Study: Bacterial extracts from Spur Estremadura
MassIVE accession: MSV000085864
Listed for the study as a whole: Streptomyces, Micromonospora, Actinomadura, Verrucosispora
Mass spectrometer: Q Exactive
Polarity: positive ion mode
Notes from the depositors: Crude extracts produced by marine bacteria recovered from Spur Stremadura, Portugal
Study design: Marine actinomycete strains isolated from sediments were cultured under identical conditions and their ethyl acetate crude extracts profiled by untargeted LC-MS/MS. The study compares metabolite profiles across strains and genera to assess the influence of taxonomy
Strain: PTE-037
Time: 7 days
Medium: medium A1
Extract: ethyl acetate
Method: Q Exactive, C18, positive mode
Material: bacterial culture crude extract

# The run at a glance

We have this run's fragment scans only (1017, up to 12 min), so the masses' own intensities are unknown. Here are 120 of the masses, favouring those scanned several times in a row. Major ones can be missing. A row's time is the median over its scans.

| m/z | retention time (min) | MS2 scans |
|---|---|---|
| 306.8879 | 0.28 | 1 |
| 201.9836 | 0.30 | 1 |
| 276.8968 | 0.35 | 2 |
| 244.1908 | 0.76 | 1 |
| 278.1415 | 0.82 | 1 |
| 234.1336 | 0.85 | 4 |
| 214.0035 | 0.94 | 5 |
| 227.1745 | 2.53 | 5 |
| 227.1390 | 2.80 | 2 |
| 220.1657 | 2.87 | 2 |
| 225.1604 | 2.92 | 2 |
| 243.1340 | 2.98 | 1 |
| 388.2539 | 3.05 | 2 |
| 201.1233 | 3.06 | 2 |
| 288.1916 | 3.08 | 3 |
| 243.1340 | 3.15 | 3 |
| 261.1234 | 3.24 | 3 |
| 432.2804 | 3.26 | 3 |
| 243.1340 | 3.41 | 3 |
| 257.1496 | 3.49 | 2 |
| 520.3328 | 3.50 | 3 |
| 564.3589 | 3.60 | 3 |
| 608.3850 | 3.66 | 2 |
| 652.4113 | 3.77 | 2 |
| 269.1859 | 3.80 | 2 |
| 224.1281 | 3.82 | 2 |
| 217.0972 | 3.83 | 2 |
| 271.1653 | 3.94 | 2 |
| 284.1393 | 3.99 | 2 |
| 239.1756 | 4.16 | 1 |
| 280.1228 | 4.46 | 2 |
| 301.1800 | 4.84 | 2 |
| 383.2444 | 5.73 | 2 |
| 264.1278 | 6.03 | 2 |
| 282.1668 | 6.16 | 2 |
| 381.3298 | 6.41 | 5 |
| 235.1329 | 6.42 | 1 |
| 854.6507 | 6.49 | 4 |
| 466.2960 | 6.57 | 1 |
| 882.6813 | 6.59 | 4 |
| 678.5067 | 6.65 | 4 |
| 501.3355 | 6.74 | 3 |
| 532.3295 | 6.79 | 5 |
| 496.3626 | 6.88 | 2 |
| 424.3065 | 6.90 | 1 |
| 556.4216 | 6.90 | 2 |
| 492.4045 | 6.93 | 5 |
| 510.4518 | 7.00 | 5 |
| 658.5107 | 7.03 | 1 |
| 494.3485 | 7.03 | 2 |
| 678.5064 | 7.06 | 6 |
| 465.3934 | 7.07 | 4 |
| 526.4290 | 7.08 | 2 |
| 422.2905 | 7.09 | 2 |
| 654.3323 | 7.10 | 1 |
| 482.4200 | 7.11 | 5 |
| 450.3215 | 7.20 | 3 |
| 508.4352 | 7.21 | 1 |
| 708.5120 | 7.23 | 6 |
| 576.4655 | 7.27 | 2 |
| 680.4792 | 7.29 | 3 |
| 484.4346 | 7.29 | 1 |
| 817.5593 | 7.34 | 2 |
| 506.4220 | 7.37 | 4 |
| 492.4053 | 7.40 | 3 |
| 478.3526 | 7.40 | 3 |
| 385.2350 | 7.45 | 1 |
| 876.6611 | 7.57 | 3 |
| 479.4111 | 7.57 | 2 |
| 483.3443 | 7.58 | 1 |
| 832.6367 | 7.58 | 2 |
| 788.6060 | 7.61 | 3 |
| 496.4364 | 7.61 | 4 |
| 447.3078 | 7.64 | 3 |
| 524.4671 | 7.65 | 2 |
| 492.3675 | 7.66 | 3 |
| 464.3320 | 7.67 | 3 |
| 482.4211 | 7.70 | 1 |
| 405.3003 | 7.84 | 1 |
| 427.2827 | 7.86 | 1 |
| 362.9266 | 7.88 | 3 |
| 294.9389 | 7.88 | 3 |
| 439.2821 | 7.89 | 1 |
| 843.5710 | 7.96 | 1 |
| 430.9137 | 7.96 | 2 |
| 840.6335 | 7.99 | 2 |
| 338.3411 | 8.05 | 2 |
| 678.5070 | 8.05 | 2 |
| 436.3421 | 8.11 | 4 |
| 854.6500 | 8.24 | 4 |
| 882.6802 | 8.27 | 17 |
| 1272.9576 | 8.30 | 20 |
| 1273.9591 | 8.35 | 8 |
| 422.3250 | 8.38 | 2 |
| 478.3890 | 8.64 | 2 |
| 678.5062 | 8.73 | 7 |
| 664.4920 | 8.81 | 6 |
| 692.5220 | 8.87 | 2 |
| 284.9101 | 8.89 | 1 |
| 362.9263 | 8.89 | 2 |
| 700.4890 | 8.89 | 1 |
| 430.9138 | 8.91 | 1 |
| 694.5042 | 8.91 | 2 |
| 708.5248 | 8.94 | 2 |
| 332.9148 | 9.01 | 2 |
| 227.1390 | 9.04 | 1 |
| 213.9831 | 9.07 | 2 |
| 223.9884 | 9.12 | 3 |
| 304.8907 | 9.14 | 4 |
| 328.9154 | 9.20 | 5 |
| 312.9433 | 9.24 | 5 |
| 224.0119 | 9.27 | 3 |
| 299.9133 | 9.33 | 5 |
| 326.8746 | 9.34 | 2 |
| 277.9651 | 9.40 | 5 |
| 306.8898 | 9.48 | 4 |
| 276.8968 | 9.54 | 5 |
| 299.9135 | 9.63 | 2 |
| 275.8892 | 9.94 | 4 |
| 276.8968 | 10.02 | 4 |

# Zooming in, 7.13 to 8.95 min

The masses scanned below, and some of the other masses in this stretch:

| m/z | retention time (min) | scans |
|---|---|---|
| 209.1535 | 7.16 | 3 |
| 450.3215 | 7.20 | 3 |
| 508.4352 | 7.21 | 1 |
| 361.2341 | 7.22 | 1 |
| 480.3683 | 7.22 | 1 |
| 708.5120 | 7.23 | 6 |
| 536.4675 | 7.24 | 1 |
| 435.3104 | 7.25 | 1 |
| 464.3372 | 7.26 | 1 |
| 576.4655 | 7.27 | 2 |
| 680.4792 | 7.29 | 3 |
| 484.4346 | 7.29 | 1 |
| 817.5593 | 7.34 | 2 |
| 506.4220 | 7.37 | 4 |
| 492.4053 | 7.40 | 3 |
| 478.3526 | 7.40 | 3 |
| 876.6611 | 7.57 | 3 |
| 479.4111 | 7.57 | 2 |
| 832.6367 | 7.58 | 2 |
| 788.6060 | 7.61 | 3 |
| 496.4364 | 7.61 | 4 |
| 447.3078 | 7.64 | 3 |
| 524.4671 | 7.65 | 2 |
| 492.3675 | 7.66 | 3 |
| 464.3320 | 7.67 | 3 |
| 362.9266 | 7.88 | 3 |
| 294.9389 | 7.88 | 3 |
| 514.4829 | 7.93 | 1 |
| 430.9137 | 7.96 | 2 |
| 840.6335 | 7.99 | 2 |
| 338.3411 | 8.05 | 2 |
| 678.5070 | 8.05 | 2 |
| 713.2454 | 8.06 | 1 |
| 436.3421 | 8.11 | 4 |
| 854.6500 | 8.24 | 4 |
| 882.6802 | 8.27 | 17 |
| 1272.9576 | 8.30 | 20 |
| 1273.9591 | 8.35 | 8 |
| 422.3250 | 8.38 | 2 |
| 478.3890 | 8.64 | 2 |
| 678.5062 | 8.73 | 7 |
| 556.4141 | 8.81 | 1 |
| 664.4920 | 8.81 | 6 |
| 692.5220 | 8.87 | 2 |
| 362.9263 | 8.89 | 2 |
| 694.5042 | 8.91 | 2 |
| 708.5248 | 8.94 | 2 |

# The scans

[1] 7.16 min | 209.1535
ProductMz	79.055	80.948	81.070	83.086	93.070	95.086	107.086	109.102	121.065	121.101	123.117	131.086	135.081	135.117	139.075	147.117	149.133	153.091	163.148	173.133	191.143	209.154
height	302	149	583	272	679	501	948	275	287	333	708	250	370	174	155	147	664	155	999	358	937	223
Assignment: Fragment formulas: 191.143 C13H19O+, 163.148 C12H19+, 107.086 C8H11+. Ion formula C13H21O2+; adduct and structure open.

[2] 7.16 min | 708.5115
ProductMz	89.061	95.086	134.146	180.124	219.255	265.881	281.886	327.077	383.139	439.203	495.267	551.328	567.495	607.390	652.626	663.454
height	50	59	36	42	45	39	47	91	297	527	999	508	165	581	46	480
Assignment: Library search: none. No confident formula. Losses from the precursor: C2H7N to 663.454. Fragments with one fitting formula: 95.086 C7H11+.

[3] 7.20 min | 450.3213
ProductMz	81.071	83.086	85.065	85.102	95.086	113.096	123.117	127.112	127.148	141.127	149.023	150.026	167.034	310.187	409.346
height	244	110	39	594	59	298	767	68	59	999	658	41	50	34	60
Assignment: Ion formula C26H44NO5+; adduct and structure open. Class: Benzene and substituted derivatives.

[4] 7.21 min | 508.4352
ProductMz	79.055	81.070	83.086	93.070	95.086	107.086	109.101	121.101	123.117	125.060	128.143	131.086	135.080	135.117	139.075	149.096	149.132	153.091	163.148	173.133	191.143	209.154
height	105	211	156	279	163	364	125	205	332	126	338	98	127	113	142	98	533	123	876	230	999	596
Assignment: Ion formula C31H58NO4+; adduct and structure open.

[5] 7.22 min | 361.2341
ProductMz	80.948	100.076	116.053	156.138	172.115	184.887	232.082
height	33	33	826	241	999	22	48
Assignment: Best ion formula, uncertain: C18H37N2OS2+.
Candidates for C18H36N2OS2 [M+H]+, with the chance of each:
- CCCCN(CCCC)C(=S)OC(=S)N(CCCC)CCCC (in silico), p=0.14
- something else, p=0.86

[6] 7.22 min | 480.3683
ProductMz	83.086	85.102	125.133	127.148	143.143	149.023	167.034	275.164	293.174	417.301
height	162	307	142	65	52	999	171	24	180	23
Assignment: Fragments: 149.023 C8H5O3+, 85.102 C6H13+. C28H50NO5+; most likely C28H46O5 as [M+NH4]+. No structure assigned. Class: Benzene and substituted derivatives.

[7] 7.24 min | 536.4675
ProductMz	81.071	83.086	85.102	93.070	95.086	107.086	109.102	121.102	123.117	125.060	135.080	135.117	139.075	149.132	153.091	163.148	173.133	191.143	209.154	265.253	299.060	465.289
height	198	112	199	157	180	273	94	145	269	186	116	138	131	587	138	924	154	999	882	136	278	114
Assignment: Best ion formula, uncertain: C33H62NO4+.

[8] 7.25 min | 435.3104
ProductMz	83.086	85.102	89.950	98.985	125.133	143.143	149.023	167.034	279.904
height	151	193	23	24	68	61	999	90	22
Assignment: Best formula C26H42O5 as [M+H]+; not identified further.

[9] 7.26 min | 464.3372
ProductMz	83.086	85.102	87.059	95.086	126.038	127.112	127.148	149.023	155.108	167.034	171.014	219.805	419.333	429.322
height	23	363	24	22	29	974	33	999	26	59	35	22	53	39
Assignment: Best ion formula, uncertain: C27H46NO5+. Another ion of the same compound would help confirm this.

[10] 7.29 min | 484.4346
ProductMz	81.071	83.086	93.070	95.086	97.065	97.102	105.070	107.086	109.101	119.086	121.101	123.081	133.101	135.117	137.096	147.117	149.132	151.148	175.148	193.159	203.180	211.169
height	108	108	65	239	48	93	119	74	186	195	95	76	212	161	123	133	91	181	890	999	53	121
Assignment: Fragments: 193.159 C13H21O+, 175.148 C13H19+, 95.086 C7H11+. Ion formula C29H58NO4+; adduct and structure open.

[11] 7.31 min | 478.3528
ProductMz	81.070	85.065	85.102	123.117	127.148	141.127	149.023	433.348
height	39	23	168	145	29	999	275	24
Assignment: Best ion formula, uncertain: C28H48NO5+.

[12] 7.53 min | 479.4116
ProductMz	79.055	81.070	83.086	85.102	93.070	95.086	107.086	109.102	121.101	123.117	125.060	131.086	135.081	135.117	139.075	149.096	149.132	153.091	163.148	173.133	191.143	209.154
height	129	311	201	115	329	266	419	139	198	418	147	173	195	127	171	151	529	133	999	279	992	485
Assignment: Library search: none. No confident formula. Fragments with one fitting formula: 163.148 C12H19+, 149.132 C11H17+, 123.117 C9H15+, 107.086 C8H11+, 93.070 C7H9+.

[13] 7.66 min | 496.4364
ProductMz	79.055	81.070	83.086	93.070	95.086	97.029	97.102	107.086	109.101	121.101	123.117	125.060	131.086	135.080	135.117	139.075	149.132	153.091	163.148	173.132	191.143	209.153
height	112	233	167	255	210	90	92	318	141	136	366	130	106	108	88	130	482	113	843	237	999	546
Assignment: Ion formula C30H58NO4+; adduct and structure open.

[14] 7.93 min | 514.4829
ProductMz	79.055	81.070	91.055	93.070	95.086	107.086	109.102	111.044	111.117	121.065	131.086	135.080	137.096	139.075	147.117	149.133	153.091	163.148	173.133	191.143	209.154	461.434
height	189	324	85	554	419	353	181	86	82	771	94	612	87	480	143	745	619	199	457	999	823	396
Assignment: Best ion formula, uncertain: C31H64NO4+.

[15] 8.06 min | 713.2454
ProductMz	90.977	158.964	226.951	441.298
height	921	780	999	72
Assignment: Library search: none. No confident formula.

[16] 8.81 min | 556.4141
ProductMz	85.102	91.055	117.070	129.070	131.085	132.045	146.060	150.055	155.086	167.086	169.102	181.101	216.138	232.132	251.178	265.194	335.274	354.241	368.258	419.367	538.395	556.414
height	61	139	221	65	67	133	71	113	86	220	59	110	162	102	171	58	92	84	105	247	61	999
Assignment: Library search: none. No confident formula. Fragments with one fitting formula: 155.086 C12H11+, 131.085 C10H11+, 129.070 C10H9+, 117.070 C9H9+, 91.055 C7H7+.

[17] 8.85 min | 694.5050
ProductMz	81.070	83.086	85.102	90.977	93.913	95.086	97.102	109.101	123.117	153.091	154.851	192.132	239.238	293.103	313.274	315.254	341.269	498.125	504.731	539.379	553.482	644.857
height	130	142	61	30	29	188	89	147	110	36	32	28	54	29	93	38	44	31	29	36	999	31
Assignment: Ion formula C36H73NO9P+; adduct and structure open. Class: Glycerophospholipids.

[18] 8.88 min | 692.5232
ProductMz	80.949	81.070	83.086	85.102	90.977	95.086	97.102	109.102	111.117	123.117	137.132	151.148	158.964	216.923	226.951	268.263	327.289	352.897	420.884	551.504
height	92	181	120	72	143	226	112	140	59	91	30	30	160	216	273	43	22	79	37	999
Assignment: Fragment formulas: 551.504 C35H67O4+, 109.102 C8H13+, 95.086 C7H11+, 81.070 C6H9+. phosphatidylethanolamine; PE 32:0; C37H74NO8P; [M+H]+. Only the total of carbons and double bonds is known.

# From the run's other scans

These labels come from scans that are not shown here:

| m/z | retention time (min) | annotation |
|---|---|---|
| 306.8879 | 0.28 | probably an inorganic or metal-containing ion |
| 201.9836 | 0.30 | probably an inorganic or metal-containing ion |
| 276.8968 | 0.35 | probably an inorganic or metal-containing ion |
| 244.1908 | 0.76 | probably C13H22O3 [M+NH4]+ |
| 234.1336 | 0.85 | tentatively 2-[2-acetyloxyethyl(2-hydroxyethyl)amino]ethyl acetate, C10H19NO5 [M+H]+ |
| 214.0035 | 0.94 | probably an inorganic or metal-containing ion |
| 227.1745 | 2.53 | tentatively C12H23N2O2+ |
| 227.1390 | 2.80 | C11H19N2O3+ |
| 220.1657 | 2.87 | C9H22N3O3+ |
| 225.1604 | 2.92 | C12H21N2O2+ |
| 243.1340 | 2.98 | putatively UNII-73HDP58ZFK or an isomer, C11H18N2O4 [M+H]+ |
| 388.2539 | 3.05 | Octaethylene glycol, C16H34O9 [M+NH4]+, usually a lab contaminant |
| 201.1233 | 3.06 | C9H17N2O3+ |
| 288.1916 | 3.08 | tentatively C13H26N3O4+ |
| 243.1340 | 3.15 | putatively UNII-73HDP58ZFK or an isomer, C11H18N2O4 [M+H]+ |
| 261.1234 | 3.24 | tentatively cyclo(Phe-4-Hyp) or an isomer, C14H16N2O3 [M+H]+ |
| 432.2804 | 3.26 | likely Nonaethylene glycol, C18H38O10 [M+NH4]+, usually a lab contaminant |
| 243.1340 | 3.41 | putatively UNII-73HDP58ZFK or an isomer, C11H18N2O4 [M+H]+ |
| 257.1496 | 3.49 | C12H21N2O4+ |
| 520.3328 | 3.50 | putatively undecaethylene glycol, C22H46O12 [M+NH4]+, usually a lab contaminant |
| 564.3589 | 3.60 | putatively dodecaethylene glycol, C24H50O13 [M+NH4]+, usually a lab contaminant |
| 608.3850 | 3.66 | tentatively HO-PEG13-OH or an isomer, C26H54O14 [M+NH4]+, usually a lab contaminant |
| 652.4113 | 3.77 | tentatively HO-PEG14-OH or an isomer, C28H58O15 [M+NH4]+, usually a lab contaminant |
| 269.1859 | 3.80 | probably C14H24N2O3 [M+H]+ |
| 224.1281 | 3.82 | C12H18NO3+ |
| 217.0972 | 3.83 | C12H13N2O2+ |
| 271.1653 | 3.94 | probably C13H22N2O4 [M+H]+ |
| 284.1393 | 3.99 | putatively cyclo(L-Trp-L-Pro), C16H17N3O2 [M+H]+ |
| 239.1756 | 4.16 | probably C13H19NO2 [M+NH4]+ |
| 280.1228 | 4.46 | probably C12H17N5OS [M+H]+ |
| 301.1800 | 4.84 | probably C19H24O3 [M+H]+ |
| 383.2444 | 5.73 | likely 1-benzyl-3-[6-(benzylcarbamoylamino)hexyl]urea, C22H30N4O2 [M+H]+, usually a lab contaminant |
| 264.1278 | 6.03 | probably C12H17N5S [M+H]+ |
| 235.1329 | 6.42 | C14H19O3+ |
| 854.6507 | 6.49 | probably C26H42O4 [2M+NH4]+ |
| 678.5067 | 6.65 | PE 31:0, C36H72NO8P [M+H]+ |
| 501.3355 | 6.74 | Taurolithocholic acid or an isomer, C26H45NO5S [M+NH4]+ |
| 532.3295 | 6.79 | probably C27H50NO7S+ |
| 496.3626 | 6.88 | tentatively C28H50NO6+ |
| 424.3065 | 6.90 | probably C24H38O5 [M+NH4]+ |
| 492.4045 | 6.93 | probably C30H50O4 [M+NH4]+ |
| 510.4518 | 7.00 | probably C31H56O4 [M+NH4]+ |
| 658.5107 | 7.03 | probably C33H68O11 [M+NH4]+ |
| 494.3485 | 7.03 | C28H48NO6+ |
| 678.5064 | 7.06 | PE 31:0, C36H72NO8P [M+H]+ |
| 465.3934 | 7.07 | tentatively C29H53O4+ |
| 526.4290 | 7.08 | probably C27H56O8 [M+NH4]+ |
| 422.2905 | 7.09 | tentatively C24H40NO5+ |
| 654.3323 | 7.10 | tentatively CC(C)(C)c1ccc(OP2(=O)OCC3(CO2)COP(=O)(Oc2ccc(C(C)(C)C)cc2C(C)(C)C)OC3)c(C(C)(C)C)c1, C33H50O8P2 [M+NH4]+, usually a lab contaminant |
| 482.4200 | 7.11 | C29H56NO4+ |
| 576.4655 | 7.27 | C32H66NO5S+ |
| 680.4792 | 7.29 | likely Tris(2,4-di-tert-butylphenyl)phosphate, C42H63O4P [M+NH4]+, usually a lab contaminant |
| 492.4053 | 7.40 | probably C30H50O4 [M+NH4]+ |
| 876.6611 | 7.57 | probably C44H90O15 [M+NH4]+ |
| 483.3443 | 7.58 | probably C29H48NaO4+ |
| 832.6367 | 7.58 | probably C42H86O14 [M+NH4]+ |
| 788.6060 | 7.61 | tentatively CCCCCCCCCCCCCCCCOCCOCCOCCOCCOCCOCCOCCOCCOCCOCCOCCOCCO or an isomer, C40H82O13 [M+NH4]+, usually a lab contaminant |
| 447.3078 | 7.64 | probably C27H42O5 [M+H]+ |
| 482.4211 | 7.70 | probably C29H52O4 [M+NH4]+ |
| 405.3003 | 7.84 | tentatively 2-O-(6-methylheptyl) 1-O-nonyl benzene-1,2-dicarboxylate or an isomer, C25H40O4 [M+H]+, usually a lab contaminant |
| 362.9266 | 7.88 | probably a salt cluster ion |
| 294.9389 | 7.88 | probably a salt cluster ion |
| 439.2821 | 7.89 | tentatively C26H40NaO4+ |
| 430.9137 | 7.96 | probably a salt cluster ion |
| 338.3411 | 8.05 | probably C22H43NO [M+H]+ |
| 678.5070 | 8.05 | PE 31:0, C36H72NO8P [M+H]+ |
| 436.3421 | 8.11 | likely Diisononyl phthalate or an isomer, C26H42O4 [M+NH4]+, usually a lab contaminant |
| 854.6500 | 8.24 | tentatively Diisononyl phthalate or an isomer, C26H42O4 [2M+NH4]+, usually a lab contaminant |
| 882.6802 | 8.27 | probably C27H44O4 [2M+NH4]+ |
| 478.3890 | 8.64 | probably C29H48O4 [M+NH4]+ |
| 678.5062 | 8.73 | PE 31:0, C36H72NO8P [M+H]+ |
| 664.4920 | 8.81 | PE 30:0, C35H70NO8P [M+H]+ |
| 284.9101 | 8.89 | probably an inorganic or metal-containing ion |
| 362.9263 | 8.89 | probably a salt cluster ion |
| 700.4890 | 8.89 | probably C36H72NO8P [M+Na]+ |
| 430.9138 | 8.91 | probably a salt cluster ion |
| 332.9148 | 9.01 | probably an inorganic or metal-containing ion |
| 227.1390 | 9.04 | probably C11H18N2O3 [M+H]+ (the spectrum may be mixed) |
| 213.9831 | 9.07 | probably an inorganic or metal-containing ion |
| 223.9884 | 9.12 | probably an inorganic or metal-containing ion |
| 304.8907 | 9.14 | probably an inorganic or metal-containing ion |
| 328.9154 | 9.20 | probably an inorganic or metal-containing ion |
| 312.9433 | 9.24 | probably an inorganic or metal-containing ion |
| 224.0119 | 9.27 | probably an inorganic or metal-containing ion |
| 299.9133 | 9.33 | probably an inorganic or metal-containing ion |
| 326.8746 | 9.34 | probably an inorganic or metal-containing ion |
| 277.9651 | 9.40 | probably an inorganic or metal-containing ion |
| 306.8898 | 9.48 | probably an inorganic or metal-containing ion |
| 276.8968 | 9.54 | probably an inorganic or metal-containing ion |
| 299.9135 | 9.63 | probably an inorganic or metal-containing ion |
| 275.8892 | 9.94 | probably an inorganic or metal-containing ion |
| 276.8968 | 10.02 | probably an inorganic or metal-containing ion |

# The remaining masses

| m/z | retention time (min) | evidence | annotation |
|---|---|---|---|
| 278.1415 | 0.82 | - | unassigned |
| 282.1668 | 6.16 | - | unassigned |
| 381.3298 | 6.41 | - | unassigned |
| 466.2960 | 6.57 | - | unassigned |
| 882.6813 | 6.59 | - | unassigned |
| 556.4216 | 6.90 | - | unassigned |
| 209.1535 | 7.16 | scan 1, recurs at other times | C13H21O2+ (perhaps background, or a peak's tail) |
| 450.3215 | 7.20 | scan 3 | C26H44NO5+ |
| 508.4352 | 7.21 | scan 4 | C31H58NO4+ |
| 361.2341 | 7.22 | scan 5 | tentatively C18H37N2OS2+ |
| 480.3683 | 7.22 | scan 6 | probably C28H46O5 [M+NH4]+ |
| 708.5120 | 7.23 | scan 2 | unassigned |
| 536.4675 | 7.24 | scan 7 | tentatively C33H62NO4+ |
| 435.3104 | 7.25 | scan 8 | probably C26H42O5 [M+H]+ |
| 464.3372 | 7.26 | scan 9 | tentatively C27H46NO5+ |
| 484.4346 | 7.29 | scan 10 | C29H58NO4+ |
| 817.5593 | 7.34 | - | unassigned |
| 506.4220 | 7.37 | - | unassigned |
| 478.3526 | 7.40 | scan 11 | tentatively C28H48NO5+ |
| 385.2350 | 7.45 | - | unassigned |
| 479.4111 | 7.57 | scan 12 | unassigned |
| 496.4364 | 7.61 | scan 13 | C30H58NO4+ |
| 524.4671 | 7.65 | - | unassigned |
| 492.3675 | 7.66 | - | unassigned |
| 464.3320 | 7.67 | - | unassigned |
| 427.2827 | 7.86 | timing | probably [M+Na]+ of the molecule that gives 405.3003 (C25H40O4), usually a lab contaminant |
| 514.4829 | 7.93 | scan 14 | tentatively C31H64NO4+ |
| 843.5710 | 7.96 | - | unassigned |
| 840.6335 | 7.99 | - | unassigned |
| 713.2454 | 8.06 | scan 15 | unassigned |
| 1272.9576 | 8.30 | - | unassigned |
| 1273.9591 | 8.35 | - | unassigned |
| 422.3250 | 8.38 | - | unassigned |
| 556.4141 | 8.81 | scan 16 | unassigned |
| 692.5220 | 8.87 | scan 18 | PE 32:0, C37H74NO8P [M+H]+ |
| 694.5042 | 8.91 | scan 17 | C36H73NO9P+ |
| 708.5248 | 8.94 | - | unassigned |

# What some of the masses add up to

- At 7.84 min, 2 masses probably come from one molecule, tentatively 2-O-(6-methylheptyl) 1-O-nonyl benzene-1,2-dicarboxylate or an isomer (C25H40O4), usually a lab contaminant: 405.3003 [M+H]+ and 427.2827 [M+Na]+.